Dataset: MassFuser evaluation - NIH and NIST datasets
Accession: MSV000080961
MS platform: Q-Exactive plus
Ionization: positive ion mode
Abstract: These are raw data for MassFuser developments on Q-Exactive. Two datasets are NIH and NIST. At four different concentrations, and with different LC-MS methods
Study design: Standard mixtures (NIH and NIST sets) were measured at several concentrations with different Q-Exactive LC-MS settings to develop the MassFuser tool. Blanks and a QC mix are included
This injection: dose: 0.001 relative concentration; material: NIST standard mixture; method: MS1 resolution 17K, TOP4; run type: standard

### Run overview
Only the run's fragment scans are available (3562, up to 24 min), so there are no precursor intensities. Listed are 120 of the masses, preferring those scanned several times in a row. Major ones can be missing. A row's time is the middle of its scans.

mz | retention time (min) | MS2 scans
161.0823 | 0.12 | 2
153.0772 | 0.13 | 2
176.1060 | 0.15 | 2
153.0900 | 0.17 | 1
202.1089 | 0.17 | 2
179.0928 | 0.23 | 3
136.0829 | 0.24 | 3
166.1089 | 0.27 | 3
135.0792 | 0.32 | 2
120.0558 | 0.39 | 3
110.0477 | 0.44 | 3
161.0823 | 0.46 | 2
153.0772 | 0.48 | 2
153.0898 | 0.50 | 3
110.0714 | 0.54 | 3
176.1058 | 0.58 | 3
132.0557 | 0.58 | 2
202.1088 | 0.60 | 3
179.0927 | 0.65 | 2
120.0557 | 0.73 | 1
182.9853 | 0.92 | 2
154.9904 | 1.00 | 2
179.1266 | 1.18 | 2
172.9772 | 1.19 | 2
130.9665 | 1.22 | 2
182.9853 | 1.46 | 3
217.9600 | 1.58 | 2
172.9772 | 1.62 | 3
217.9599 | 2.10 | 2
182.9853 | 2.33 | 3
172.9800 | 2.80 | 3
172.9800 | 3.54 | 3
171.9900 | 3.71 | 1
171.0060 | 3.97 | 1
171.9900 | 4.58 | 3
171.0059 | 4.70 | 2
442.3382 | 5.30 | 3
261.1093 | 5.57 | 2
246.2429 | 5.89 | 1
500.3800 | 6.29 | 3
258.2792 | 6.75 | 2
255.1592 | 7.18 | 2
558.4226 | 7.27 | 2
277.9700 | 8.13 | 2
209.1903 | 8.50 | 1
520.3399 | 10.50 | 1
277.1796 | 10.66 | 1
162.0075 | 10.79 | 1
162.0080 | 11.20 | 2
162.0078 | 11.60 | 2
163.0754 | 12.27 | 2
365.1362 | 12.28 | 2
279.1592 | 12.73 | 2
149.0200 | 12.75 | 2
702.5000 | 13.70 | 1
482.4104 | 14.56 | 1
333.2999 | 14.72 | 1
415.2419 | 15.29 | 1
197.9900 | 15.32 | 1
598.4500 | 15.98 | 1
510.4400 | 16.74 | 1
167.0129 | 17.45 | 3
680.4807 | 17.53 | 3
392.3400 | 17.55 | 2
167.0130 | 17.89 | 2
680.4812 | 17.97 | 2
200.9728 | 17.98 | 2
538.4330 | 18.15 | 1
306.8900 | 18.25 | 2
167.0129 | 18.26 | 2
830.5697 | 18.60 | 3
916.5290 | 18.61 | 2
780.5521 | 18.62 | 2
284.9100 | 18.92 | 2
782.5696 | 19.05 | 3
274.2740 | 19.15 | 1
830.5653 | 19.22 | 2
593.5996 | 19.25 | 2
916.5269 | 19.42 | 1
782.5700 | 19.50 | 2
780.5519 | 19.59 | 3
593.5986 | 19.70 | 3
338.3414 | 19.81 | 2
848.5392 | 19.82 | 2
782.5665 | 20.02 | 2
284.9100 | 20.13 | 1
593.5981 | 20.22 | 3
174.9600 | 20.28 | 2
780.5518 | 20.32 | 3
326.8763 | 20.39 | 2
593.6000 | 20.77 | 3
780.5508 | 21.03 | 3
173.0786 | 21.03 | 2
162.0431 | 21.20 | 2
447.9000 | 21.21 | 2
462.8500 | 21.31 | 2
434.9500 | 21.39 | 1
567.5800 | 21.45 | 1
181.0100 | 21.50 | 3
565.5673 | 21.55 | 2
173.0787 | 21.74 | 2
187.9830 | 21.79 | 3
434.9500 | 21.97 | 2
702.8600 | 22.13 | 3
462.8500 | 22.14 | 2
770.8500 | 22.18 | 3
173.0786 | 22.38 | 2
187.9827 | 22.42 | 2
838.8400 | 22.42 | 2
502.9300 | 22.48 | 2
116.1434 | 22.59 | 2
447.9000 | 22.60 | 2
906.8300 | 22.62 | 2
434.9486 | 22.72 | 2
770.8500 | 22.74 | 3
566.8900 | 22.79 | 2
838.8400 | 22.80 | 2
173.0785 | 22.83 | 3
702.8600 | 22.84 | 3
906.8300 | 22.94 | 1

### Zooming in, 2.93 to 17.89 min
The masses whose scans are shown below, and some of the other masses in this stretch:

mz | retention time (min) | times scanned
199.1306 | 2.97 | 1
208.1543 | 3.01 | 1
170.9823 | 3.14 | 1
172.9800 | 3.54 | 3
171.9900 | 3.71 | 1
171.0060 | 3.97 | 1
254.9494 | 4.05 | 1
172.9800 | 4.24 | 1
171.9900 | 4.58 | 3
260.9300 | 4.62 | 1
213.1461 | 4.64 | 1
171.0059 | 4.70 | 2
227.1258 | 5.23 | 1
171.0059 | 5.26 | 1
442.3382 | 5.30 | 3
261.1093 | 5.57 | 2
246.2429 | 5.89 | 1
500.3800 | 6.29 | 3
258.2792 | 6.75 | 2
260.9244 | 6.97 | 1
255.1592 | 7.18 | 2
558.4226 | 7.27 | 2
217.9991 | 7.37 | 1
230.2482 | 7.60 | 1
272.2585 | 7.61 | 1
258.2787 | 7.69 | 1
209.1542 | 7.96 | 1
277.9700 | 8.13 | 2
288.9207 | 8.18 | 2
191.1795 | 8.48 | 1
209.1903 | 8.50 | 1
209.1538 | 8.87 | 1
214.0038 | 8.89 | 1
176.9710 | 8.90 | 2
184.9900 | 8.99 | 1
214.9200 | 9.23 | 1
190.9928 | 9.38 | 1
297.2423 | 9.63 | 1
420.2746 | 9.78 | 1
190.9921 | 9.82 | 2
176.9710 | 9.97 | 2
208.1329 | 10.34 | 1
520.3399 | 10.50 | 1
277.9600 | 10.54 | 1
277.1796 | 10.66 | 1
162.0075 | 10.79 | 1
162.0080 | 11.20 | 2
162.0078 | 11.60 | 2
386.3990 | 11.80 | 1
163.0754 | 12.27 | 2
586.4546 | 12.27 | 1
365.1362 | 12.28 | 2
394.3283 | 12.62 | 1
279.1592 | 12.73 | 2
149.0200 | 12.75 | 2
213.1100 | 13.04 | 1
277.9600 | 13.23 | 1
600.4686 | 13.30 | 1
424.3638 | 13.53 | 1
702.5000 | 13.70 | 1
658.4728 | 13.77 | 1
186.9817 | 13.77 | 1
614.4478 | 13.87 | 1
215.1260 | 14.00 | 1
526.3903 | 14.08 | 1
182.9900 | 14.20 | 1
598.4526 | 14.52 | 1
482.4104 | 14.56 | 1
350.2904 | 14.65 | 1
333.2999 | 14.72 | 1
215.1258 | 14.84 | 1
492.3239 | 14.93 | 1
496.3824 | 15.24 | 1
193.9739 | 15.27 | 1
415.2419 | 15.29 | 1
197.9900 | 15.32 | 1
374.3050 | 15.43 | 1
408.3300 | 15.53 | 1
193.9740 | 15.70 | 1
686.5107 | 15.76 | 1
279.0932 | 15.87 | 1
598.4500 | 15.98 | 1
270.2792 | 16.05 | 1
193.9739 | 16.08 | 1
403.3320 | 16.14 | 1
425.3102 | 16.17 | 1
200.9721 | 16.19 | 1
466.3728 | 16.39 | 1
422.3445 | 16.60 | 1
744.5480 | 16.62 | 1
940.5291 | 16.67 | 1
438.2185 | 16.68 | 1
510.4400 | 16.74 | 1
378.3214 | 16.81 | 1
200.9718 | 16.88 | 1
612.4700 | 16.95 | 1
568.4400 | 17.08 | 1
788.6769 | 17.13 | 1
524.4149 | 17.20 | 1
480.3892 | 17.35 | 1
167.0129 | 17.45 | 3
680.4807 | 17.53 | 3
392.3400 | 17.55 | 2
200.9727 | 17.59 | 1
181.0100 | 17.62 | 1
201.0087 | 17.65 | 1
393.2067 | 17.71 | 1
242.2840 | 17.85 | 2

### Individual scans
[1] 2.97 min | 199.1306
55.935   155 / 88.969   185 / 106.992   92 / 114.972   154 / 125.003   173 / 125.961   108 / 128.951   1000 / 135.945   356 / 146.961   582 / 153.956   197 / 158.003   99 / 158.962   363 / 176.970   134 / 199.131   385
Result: Tentative composition C9H20NaO3+. Another ion of the same compound would help confirm this. Much of the strong signal is not assigned to this ion.

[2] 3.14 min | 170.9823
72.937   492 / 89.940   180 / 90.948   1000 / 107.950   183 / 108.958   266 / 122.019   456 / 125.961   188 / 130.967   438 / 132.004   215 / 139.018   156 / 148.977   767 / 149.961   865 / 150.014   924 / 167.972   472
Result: Likely inorganic or metal-containing ion.

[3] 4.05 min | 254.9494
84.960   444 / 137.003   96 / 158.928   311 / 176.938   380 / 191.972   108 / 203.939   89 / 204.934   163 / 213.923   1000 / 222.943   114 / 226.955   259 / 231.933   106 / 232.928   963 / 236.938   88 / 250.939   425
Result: Likely inorganic or metal-containing ion.

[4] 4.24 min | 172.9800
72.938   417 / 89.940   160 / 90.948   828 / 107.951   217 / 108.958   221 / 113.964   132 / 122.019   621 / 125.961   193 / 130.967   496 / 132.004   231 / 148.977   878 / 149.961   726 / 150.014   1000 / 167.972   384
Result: Likely inorganic or metal-containing ion.

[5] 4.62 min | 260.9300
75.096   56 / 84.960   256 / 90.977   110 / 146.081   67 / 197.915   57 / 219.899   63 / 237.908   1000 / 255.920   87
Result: Likely inorganic or metal-containing ion.

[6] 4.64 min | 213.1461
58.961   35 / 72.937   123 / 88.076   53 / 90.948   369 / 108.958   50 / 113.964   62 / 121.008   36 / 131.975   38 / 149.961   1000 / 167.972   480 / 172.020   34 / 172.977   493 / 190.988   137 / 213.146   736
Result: Likely inorganic or metal-containing ion.

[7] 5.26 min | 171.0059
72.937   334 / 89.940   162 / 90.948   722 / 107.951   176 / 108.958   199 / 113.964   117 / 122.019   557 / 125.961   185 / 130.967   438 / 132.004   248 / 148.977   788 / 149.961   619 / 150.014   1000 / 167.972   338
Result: Likely inorganic or metal-containing ion.

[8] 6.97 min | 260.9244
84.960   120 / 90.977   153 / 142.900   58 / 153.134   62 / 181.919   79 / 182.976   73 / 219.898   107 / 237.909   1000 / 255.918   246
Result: Likely inorganic or metal-containing ion.

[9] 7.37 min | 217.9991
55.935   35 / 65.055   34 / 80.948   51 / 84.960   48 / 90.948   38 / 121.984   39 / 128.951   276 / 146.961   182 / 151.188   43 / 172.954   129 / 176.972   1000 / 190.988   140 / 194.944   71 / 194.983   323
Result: Likely inorganic or metal-containing ion.

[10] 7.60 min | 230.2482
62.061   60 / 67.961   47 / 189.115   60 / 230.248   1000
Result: C14H32NO+; most likely C14H31NO as [M+H]+. No structure assigned.

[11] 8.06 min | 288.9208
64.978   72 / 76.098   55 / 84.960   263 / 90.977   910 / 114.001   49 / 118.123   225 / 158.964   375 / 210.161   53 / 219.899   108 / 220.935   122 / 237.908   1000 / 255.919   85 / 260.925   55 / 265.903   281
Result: Likely inorganic or metal-containing ion.

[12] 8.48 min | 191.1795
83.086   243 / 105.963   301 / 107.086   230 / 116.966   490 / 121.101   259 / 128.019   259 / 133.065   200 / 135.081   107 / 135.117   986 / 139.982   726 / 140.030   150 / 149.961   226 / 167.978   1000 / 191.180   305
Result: The ion is C14H23+. A better scan would help confirm this. Much of the strong signal is not assigned to this ion.

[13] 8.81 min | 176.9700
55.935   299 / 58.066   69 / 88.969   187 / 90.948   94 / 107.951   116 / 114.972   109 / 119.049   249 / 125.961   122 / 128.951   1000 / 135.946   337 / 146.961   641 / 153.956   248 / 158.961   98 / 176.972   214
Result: Likely inorganic or metal-containing ion.

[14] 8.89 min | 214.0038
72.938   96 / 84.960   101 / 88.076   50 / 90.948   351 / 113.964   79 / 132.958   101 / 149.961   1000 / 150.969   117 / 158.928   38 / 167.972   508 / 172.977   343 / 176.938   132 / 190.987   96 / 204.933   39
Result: Likely inorganic or metal-containing ion.

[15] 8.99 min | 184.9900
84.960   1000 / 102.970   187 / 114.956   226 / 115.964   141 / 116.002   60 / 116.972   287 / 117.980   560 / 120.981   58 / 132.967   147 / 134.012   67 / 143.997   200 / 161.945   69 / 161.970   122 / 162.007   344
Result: Likely inorganic or metal-containing ion.

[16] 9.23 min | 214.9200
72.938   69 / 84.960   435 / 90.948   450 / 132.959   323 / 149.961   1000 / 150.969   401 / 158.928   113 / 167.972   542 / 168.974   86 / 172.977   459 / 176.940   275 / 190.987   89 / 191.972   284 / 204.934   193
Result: Likely inorganic or metal-containing ion.

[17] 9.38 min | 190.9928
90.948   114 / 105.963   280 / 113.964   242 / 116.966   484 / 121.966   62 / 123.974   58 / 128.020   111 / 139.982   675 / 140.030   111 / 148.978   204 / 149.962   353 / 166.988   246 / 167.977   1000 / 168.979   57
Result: Likely inorganic or metal-containing ion.

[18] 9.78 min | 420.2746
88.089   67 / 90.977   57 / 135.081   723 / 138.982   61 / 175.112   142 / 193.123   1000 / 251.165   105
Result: [M+NH4]+ of C24H34O5, probably CC(O)COc1ccc(C(C)(C)c2ccc(OCC(C)OCC(C)O)cc2)cc1.
Peak assignments:
- 251.165 = C15H23O3+
- 193.123 = C12H17O2+
- 175.112 = C12H15O+
- 135.081 = C9H11O+
Structure candidates for C24H34O5 [M+NH4]+, most likely first:
- CC(O)COc1ccc(C(C)(C)c2ccc(OCC(C)OCC(C)O)cc2)cc1: 0.71
- other: 0.29

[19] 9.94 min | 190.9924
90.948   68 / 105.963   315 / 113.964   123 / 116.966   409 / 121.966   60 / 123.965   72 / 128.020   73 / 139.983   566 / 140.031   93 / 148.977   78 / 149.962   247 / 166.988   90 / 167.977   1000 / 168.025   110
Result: Likely inorganic or metal-containing ion.

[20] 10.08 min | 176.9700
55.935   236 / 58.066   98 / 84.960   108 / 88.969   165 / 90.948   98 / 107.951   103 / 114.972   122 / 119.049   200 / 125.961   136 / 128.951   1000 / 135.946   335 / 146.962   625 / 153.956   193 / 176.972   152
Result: Likely inorganic or metal-containing ion.

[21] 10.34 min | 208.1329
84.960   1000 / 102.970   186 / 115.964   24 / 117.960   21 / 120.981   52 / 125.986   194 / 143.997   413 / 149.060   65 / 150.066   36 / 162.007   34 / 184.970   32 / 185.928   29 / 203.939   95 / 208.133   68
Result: Tentative composition C12H18NO2+. Much of the strong signal is not assigned to this ion.

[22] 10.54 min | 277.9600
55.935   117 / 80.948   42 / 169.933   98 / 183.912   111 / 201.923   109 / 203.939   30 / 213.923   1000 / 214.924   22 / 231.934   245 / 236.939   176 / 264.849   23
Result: Likely inorganic or metal-containing ion.

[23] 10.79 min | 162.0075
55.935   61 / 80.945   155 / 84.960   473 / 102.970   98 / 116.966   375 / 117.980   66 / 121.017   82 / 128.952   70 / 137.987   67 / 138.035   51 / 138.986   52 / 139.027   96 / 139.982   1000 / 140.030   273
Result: Likely inorganic or metal-containing ion.

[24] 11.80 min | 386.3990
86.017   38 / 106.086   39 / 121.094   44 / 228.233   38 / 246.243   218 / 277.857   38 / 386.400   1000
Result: Tentatively didecyl-bis(2-hydroxyethyl)azanium, CCCCCCCCCC[N+](CCO)(CCO)CCCCCCCCCC or a related isomer (C24H52NO2, [M]+).
Peak assignments:
- 386.400 = precursor
- 246.243 = C14H32NO2+
- 228.233 = C14H30NO+
- 106.086 = C4H12NO2+

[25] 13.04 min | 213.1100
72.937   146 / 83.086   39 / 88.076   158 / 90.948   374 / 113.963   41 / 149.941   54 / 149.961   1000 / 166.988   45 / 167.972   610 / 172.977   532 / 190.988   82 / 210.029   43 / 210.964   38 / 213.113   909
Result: Likely inorganic or metal-containing ion.

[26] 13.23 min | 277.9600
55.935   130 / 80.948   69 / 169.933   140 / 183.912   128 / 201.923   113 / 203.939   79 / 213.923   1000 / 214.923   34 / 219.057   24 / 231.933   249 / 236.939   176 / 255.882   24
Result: Likely inorganic or metal-containing ion.

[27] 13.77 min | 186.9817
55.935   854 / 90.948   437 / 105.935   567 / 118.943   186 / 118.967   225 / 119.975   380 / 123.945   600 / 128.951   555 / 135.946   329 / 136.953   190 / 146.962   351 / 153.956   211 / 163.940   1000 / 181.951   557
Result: Likely inorganic or metal-containing ion.

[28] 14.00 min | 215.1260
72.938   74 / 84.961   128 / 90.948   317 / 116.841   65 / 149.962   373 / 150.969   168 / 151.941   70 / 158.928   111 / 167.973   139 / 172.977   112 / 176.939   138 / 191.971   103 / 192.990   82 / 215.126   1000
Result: Likely inorganic or metal-containing ion.

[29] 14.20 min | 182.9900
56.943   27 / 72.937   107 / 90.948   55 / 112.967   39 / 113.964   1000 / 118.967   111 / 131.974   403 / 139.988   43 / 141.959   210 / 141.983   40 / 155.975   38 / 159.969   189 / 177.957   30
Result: Likely inorganic or metal-containing ion.

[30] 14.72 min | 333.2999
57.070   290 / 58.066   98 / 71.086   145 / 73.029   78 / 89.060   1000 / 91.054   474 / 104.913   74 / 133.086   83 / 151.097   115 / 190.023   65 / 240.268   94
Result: Tentatively 2-[2-(2-tridecoxyethoxy)ethoxy]ethanol, CCCCCCCCCCCCCOCCOCCOCCO or a related isomer (C19H40O4, [M+H]+).
Peak assignments:
- 151.097 = C6H15O4+
- 91.054 = C7H7+
- 73.029 = C3H5O2+
- 71.086 = C5H11+
- 57.070 = C4H9+

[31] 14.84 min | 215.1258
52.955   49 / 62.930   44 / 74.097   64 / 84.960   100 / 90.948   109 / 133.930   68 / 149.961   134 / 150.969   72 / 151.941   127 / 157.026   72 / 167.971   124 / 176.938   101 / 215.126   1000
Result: Likely inorganic or metal-containing ion.

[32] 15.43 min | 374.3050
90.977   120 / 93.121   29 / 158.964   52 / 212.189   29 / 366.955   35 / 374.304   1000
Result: The ion is C22H41NNaO2+. Another ion of the same compound would help confirm this.

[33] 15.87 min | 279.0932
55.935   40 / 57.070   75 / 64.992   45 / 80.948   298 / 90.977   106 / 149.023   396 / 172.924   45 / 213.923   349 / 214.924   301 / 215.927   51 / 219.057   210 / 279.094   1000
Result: Tentative composition C18H16OP+. A better scan would help confirm this. Much of the strong signal is not assigned to this ion.

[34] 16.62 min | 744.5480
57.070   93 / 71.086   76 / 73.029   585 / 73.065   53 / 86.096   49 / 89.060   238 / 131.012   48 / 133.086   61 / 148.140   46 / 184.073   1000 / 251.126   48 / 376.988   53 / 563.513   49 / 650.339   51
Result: Ranked ion formulas (unconfirmed): C41H79NO8P+ 0.10.

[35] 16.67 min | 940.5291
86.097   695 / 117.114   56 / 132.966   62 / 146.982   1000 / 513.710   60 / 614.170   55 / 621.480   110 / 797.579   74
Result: No confident match or formula.

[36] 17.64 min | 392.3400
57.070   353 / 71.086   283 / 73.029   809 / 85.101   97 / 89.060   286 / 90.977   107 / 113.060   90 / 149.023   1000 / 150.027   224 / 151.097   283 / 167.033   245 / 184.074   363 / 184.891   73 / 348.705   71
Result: No confident match or formula.

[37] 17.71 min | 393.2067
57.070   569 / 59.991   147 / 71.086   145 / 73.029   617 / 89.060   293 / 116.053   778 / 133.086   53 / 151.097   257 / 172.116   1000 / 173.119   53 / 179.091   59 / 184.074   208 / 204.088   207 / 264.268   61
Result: C18H37N2OS3+; most likely C18H36N2OS3 as [M+H]+. No structure assigned.
Peak assignments:
- 204.088 = C9H18NS2+
- 179.091 = C8H19S2+
- 172.116 = C9H18NS+
- 116.053 = C5H10NS+
- 71.086 = C5H11+
- 59.991 = CH2NS+
- 57.070 = C4H9+
Structure candidates for C18H36N2OS3 [M+H]+, most likely first:
- CCCCN(CCCC)C(=S)S(=O)C(=S)N(CCCC)CCCC (in silico): 0.09
- CC(C)CN(CC(C)C)C(=S)S(=O)C(=S)N(CC(C)C)CC(C)C (in silico): 0.04
- other: 0.87

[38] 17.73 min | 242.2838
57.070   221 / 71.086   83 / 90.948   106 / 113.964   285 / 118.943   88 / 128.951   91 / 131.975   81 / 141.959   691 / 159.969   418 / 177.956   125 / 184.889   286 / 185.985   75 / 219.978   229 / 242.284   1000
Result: The ion is C16H36N+. Much of the strong signal is not assigned to this ion.

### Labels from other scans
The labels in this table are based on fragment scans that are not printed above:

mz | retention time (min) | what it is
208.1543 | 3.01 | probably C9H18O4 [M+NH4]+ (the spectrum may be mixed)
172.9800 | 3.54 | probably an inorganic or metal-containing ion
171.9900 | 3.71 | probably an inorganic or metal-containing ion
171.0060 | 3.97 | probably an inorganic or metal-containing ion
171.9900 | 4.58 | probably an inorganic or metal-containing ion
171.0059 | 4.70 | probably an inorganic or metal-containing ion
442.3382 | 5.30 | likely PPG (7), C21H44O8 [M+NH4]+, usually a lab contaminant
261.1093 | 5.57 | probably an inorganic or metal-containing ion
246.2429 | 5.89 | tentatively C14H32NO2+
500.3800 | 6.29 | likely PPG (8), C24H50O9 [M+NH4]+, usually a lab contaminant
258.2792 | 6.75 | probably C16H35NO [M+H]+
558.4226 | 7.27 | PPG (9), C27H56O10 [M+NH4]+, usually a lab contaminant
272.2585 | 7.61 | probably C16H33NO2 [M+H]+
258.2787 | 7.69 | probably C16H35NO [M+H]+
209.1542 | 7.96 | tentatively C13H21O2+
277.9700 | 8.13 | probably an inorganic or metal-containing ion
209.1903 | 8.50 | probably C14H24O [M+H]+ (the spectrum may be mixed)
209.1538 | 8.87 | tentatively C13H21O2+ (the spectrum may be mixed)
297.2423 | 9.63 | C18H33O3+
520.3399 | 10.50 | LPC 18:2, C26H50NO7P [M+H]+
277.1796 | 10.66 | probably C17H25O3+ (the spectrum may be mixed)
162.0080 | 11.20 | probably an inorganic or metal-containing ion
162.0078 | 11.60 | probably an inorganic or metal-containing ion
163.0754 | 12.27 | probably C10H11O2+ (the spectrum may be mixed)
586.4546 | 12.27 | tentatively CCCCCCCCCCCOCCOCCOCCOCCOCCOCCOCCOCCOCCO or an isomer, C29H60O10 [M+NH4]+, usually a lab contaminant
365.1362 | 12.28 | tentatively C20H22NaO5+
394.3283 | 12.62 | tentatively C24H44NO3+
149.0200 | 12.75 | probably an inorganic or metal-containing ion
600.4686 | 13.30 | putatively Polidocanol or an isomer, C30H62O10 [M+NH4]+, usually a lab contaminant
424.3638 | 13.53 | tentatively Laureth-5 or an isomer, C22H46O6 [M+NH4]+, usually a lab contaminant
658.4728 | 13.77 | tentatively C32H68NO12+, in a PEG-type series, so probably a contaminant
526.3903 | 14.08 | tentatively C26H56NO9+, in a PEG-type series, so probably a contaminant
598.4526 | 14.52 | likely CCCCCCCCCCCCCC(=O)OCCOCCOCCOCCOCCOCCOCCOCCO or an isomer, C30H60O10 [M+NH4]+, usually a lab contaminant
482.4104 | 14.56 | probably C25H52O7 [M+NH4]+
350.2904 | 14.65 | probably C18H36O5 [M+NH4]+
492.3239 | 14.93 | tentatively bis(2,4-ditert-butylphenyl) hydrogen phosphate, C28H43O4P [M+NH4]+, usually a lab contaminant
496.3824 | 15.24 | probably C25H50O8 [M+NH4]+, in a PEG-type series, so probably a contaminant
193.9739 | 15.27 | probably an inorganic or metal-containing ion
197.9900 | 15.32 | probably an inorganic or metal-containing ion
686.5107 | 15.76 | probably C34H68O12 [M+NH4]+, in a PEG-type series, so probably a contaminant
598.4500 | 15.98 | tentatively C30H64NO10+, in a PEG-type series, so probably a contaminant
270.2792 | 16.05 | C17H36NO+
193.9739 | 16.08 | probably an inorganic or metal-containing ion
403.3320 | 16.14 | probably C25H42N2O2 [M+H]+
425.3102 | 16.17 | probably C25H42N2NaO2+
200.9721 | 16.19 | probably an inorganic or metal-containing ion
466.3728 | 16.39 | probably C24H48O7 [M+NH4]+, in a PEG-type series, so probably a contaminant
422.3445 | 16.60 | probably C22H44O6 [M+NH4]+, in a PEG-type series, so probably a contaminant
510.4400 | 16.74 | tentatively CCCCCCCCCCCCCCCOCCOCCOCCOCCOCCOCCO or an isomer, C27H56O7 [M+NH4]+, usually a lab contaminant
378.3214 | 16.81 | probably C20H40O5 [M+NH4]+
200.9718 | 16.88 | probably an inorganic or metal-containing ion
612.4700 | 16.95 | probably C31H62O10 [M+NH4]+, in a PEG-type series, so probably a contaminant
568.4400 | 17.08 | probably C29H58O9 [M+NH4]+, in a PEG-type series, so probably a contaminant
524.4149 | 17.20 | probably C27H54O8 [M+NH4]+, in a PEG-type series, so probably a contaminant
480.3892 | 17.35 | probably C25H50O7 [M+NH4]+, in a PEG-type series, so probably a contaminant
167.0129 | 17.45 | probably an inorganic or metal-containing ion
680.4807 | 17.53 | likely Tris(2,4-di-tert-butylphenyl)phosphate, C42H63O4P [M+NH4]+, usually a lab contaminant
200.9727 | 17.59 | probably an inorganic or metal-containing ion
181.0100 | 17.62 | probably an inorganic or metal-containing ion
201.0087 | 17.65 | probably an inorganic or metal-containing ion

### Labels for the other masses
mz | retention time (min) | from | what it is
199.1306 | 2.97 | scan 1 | tentatively C9H20NaO3+ (the spectrum may be mixed)
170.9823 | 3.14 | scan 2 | probably an inorganic or metal-containing ion
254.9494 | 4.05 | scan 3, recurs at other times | probably an inorganic or metal-containing ion (perhaps background, or a peak's tail)
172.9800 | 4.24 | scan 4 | probably an inorganic or metal-containing ion
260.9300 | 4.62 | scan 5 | probably an inorganic or metal-containing ion
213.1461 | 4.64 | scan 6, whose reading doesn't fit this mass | unknown
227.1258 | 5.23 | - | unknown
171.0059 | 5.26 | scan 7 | probably an inorganic or metal-containing ion
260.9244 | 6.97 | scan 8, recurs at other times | probably an inorganic or metal-containing ion (perhaps background, or a peak's tail)
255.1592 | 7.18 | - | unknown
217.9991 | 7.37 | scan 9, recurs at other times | probably an inorganic or metal-containing ion (perhaps background, or a peak's tail)
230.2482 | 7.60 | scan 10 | probably C14H31NO [M+H]+
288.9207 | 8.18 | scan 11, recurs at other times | probably an inorganic or metal-containing ion (perhaps background, or a peak's tail)
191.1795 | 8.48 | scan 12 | probably C14H23+ (the spectrum may be mixed)
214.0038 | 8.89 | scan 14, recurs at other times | probably an inorganic or metal-containing ion (perhaps background, or a peak's tail)
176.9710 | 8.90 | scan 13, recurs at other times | probably an inorganic or metal-containing ion (perhaps background, or a peak's tail)
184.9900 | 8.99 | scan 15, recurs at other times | probably an inorganic or metal-containing ion (perhaps background, or a peak's tail)
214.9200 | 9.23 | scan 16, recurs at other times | probably an inorganic or metal-containing ion (perhaps background, or a peak's tail)
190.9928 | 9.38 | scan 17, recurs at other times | probably an inorganic or metal-containing ion (perhaps background, or a peak's tail)
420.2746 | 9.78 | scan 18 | likely CC(O)COc1ccc(C(C)(C)c2ccc(OCC(C)OCC(C)O)cc2)cc1, C24H34O5 [M+NH4]+, usually a lab contaminant
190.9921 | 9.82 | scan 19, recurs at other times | probably an inorganic or metal-containing ion (perhaps background, or a peak's tail)
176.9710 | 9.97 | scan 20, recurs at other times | probably an inorganic or metal-containing ion (perhaps background, or a peak's tail)
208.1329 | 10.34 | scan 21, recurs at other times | tentatively C12H18NO2+ (the spectrum may be mixed) (perhaps background, or a peak's tail)
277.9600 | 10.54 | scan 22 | probably an inorganic or metal-containing ion
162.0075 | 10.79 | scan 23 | probably an inorganic or metal-containing ion
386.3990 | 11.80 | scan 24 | tentatively didecyl-bis(2-hydroxyethyl)azanium or an isomer, C24H52NO2 [M]+, usually a lab contaminant
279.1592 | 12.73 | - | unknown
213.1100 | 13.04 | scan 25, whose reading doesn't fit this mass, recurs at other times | unknown (perhaps background, or a peak's tail)
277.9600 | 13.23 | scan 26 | probably an inorganic or metal-containing ion
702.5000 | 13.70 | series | likely a PEG-type polymer or detergent, in a series with steps of C2H4O
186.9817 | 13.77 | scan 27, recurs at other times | probably an inorganic or metal-containing ion (perhaps background, or a peak's tail)
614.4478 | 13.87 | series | likely a PEG-type polymer or detergent, in a series with steps of C2H4O
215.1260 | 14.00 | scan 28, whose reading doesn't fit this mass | unknown
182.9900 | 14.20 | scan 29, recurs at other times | probably an inorganic or metal-containing ion (perhaps background, or a peak's tail)
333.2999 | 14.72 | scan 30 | tentatively 2-[2-(2-tridecoxyethoxy)ethoxy]ethanol or an isomer, C19H40O4 [M+H]+, usually a lab contaminant
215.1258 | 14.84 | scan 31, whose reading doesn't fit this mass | unknown
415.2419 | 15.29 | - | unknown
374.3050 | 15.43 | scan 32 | probably C22H41NNaO2+
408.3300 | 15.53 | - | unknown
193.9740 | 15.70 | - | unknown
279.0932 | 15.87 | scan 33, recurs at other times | tentatively C18H16OP+ (the spectrum may be mixed) (perhaps background, or a peak's tail)
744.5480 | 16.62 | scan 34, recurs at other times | unknown (perhaps background, or a peak's tail)
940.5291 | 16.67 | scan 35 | unknown
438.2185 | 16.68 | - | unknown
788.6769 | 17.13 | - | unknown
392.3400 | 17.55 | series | likely a PEG-type polymer or detergent, in a series with steps of C2H4O
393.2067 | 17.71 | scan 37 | probably C18H36N2OS3 [M+H]+
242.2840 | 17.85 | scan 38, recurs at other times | probably C16H36N+ (the spectrum may be mixed) (perhaps background, or a peak's tail)